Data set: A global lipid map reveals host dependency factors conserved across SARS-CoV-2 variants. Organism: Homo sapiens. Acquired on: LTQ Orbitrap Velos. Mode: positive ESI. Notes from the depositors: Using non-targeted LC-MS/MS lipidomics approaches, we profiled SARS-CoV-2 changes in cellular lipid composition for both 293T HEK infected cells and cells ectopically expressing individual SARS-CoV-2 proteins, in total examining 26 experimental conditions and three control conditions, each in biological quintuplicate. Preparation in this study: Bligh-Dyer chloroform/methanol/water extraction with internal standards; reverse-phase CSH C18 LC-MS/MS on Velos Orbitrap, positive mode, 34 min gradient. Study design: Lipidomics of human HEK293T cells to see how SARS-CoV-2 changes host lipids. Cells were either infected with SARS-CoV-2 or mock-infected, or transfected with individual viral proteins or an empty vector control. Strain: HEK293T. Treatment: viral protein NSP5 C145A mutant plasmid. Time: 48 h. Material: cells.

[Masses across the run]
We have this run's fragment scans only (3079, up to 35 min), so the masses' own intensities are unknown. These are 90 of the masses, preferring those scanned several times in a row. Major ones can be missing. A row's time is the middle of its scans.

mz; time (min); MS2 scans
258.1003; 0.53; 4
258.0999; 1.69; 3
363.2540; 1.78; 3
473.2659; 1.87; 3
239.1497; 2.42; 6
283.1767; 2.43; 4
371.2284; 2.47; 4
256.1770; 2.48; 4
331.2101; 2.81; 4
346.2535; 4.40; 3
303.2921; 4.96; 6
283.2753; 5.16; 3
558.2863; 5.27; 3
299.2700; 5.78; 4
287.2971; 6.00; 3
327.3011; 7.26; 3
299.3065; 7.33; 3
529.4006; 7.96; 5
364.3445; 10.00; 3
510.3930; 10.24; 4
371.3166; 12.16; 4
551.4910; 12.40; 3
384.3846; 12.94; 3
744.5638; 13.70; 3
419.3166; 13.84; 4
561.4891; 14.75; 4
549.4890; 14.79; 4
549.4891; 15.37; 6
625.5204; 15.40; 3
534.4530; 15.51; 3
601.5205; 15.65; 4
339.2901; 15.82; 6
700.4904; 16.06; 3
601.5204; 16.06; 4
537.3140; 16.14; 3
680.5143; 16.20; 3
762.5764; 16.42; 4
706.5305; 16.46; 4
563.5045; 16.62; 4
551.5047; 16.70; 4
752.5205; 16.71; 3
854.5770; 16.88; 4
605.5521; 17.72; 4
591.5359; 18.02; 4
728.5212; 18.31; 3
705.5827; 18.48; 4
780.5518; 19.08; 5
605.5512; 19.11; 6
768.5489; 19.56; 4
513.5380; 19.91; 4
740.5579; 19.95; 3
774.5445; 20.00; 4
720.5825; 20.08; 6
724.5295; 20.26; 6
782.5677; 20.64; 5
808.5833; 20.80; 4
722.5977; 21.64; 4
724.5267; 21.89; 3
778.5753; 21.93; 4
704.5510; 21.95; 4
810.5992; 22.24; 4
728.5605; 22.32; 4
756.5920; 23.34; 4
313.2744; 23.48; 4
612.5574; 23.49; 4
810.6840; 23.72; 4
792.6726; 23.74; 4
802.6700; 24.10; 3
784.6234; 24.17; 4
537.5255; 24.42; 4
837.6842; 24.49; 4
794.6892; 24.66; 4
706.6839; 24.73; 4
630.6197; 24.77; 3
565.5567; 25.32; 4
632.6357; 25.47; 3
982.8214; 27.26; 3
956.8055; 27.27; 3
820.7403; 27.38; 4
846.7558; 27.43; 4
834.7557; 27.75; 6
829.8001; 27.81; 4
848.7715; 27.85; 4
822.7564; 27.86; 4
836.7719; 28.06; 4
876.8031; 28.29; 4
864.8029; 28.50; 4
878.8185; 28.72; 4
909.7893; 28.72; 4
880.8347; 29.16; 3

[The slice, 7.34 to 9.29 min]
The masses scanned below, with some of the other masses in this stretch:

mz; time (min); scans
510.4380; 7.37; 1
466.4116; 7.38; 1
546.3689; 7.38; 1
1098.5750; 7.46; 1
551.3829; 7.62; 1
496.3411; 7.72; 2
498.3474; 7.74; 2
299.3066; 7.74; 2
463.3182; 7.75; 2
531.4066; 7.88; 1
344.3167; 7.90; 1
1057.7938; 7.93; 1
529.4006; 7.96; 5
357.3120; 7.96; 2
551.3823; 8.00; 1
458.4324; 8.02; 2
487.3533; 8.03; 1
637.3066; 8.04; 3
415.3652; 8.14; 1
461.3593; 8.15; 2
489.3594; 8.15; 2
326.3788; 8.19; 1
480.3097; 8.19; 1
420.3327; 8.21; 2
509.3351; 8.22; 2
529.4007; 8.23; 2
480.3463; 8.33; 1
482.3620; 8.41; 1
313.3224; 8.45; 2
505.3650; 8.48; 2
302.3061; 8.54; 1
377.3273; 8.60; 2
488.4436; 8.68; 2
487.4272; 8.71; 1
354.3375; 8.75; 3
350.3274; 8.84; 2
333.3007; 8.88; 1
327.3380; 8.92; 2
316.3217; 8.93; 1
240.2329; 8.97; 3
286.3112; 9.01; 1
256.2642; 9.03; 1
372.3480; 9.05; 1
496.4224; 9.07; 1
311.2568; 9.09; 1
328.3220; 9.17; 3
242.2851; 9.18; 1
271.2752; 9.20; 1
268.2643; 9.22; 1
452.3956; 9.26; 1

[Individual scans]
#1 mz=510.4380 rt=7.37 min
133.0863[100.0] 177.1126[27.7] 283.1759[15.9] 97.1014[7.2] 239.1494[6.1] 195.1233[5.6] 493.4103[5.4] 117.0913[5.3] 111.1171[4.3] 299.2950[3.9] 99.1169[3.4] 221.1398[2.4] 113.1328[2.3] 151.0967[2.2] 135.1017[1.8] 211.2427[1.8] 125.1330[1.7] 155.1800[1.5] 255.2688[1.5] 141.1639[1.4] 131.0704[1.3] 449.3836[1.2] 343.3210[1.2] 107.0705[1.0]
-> Tentatively CCCCCCCCCCCCCCCOCCOCCOCCOCCOCCOCCO or a related isomer (C27H56O7, [M+NH4]+).
Ranked candidates for C27H56O7 [M+NH4]+: CCCCCCCCCCCCCCCOCCOCCOCCOCCOCCOCCO 0.27 | not listed 0.73
Fragment ions: 97.1014 = C7H13+ | 111.1171 = C8H15+ | 117.0913 = C6H13O2+ | 195.1233 = C8H19O5+ | 239.1494 = C10H23O6+ | 283.1759 = C12H27O7+ | 493.4103 = C27H57O7+

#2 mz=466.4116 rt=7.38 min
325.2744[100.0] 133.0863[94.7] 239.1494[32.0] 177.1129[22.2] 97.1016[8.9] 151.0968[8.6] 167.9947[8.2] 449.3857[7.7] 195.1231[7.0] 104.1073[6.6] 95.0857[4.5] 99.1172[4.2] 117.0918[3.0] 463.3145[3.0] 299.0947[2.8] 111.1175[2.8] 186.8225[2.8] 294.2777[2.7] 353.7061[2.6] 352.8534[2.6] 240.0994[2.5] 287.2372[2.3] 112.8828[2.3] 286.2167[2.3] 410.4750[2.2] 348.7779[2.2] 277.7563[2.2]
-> Likely formula C25H52O6 ([M+NH4]+, ion C25H56NO6+). Class: Organooxygen compounds.
Ranked candidates for C25H52O6 [M+NH4]+: CCCCCCCCCCCCCCCOCCOCCOCCOCCOCCO 0.55 | not listed 0.45
Fragment ions: 95.0857 = C7H11+ | 97.1016 = C7H13+ | 99.1172 = C7H15+ | 151.0968 = C6H15O4+ | 195.1231 = C8H19O5+ | 239.1494 = C10H23O6+ | 449.3857 = C25H53O6+

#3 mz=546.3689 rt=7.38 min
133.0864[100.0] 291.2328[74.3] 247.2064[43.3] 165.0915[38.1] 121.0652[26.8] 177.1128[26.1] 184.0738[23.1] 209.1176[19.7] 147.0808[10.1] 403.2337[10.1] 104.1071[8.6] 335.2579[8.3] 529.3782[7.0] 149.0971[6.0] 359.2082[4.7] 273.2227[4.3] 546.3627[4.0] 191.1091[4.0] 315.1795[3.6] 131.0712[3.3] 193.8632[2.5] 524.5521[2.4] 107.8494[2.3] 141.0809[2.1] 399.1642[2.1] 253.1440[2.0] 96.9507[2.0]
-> Low-mass fragments fit 149.0971 C10H13O+, 133.0864 C6H13O3+, 121.0652 C8H9O+, 104.1071 C5H14NO+. Possible markers: 133.0864 (polyethylene glycol unit).

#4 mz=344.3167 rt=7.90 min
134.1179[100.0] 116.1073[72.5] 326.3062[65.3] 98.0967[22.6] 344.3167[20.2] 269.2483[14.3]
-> Likely formula C20H41NO3 ([M+H]+, ion C20H42NO3+). Class: Fatty Acyls.
Ranked candidates for C20H41NO3 [M+H]+: N,N-bis(2-hydroxypropyl)tetradecanamide, CCCCCCCCCCCCCC(=O)N(CC(C)O)CC(C)O 0.48 | not listed 0.52
Fragment ions: 98.0967 = C6H12N+ | 116.1073 = C6H14NO+ | 134.1179 = C6H16NO2+ | 269.2483 = C17H33O2+ | 326.3062 = C20H40NO2+ | 344.3167 = precursor

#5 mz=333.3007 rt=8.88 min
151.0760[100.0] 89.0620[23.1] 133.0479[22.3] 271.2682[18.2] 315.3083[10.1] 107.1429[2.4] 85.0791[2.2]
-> The ion is C19H41O4+. This scan alone may not settle the call.

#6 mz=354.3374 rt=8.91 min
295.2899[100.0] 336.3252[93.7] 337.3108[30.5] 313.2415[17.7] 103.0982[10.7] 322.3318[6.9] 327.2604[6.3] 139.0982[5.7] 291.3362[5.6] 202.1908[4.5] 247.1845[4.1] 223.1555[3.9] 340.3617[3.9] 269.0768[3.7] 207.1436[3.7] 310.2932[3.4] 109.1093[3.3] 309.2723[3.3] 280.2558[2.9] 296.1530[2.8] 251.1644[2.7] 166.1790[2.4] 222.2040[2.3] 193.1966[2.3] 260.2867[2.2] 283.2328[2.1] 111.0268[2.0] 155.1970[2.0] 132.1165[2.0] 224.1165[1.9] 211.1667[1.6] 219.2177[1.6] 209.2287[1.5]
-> The ion is C22H44NO2+.

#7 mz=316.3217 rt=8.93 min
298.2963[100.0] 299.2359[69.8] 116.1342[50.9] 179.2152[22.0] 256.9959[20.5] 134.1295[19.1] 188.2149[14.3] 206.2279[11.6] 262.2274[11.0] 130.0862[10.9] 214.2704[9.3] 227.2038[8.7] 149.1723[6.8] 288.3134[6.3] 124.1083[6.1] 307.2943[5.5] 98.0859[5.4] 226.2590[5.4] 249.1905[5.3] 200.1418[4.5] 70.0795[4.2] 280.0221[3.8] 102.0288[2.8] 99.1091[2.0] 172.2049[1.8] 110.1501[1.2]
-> Tentative composition C19H42NO2+. Much of the strong signal is not assigned to this ion.

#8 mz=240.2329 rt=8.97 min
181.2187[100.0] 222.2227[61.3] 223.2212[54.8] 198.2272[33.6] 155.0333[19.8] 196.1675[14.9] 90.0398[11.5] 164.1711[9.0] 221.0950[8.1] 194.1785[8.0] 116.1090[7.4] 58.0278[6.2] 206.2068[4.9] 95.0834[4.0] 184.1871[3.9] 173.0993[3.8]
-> Tentative composition C15H30NO+. Much of the strong signal is not assigned to this ion.

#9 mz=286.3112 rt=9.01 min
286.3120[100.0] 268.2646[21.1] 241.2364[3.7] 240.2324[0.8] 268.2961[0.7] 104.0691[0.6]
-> Tentative composition C18H40NO+. This scan alone may not settle the call.

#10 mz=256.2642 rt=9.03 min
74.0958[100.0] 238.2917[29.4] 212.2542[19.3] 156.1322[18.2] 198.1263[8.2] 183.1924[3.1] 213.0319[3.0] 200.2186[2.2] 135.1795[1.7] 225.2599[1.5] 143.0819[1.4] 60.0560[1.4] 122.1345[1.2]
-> Tentative composition C16H34NO+. This scan alone may not settle the call.
Fragment ions: 74.0958 = C4H12N+

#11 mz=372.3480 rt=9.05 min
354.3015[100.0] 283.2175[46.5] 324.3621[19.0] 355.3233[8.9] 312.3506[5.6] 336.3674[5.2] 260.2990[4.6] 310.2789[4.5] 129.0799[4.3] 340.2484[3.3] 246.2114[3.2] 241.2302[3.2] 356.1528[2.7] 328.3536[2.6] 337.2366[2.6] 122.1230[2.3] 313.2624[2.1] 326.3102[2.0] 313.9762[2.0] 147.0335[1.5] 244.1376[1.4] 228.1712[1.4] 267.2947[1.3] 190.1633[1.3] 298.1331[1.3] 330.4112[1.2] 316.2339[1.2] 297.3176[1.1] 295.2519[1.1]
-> Tentative composition C22H46NO3+. Much of the strong signal is not assigned to this ion.

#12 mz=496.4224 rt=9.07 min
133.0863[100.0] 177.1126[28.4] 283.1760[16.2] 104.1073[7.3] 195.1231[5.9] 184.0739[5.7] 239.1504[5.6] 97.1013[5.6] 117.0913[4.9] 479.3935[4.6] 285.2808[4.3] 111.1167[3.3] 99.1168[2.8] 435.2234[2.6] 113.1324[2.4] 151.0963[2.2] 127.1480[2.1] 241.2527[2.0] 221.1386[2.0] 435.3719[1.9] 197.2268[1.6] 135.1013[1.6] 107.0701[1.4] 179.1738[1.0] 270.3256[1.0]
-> Tentatively 3,6,9,12,15,18-Hexaoxadotriacontan-1-ol, CCCCCCCCCCCCCCOCCOCCOCCOCCOCCOCCO or a related isomer (C26H54O7, [M+NH4]+). Class: Organooxygen compounds.
Ranked candidates for C26H54O7 [M+NH4]+: 3,6,9,12,15,18-Hexaoxadotriacontan-1-ol, CCCCCCCCCCCCCCOCCOCCOCCOCCOCCOCCO 0.41 | CCCCCCCCCCCCC(C)OCCOCCOCCOCCOCCOCCO (in silico) 0.07 | not listed 0.52
Fragment ions: 97.1013 = C7H13+ | 117.0913 = C6H13O2+ | 195.1231 = C8H19O5+ | 239.1504 = C10H23O6+ | 283.1760 = C12H27O7+

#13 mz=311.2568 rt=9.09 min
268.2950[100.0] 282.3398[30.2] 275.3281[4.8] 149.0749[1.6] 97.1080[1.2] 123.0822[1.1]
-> Tentative composition C17H36NaO3+. This ion alone may not settle the call. Much of the strong signal is not assigned to this ion.

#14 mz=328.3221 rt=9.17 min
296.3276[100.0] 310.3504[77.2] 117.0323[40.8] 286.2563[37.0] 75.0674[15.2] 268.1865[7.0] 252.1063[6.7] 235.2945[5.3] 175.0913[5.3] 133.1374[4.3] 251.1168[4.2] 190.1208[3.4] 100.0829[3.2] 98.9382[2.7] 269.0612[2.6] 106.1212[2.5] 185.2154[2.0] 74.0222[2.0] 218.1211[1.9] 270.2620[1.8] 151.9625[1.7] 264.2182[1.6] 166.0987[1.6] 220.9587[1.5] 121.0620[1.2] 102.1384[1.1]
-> Tentative composition C20H42NO2+. Much of the strong signal is not assigned to this ion.

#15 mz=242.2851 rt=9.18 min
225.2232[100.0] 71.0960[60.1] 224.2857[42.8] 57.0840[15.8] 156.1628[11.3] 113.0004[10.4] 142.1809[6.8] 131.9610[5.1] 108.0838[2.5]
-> Tentative composition C16H36N+. Much of the strong signal is not assigned to this ion.

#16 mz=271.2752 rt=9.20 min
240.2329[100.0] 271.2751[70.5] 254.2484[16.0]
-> Tentatively N-[3-(methylamino)propyl]dodecanamide, CCCCCCCCCCCC(=O)NCCCNC or a related isomer (C16H34N2O, [M+H]+).
Fragment ions: 240.2329 = C15H30NO+ | 254.2484 = C16H32NO+ | 271.2751 = precursor

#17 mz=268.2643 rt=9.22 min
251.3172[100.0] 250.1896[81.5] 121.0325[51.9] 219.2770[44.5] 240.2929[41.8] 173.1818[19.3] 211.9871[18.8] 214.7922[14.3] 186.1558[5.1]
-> Tentative composition C17H34NO+. May be an in-source fragment. Much of the strong signal is not assigned to this ion.

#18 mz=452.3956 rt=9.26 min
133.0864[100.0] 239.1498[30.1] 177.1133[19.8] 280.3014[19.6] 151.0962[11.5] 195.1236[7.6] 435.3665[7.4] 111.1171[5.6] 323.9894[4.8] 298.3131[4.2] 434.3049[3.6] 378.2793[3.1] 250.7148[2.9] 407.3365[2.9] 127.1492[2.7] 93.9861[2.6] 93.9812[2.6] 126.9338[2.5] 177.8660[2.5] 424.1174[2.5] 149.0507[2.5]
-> Tentatively CCCCCCCCCCCCCCOCCOCCOCCOCCOCCO or a related isomer (C24H50O6, [M+NH4]+). Class: Organooxygen compounds.
Fragment ions: 111.1171 = C8H15+ | 151.0962 = C6H15O4+ | 195.1236 = C8H19O5+ | 239.1498 = C10H23O6+

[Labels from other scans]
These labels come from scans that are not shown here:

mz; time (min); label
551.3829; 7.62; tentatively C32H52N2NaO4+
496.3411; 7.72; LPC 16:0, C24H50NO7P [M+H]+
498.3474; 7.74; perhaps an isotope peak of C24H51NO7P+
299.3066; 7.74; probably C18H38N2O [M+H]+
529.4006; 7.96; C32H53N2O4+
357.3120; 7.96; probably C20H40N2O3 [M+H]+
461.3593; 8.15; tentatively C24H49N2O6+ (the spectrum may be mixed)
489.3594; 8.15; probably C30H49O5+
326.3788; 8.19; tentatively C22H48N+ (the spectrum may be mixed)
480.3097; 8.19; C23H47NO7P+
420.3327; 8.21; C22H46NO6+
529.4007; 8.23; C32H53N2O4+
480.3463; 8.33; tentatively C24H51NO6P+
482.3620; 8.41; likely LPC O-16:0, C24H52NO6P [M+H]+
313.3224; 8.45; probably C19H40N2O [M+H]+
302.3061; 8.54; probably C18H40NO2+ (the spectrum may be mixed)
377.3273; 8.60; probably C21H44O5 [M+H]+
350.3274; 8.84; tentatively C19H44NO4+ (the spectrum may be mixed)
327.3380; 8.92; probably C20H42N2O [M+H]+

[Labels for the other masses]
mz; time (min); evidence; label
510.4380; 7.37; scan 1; tentatively CCCCCCCCCCCCCCCOCCOCCOCCOCCOCCOCCO or an isomer, C27H56O7 [M+NH4]+, usually a lab contaminant
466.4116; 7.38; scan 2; probably C25H52O6 [M+NH4]+
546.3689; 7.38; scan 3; no label
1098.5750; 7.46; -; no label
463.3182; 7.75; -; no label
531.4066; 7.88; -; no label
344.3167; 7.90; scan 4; probably C20H41NO3 [M+H]+
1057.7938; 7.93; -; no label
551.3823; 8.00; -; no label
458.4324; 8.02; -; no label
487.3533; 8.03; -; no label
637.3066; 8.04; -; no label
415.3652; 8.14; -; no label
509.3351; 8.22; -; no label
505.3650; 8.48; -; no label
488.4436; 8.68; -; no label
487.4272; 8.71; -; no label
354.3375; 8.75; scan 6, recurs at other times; probably C22H44NO2+ (perhaps background, or a peak's tail)
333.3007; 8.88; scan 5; probably C19H41O4+
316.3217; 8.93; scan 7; tentatively C19H42NO2+ (the spectrum may be mixed)
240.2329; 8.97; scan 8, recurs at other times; tentatively C15H30NO+ (the spectrum may be mixed) (perhaps background, or a peak's tail)
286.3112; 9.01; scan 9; tentatively C18H40NO+
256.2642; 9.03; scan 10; tentatively C16H34NO+
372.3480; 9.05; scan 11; tentatively C22H46NO3+ (the spectrum may be mixed)
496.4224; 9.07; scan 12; tentatively 3,6,9,12,15,18-Hexaoxadotriacontan-1-ol or an isomer, C26H54O7 [M+NH4]+, usually a lab contaminant
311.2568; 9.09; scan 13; tentatively C17H36NaO3+ (the spectrum may be mixed)
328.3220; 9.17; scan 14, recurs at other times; tentatively C20H42NO2+ (the spectrum may be mixed) (perhaps background, or a peak's tail)
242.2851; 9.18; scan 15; tentatively C16H36N+ (the spectrum may be mixed)
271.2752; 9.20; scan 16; tentatively N-[3-(methylamino)propyl]dodecanamide or an isomer, C16H34N2O [M+H]+, usually a lab contaminant
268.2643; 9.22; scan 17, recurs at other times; tentatively C17H34NO+ (the spectrum may be mixed) (perhaps background, or a peak's tail)
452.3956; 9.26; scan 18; tentatively CCCCCCCCCCCCCCOCCOCCOCCOCCOCCO or an isomer, C24H50O6 [M+NH4]+, usually a lab contaminant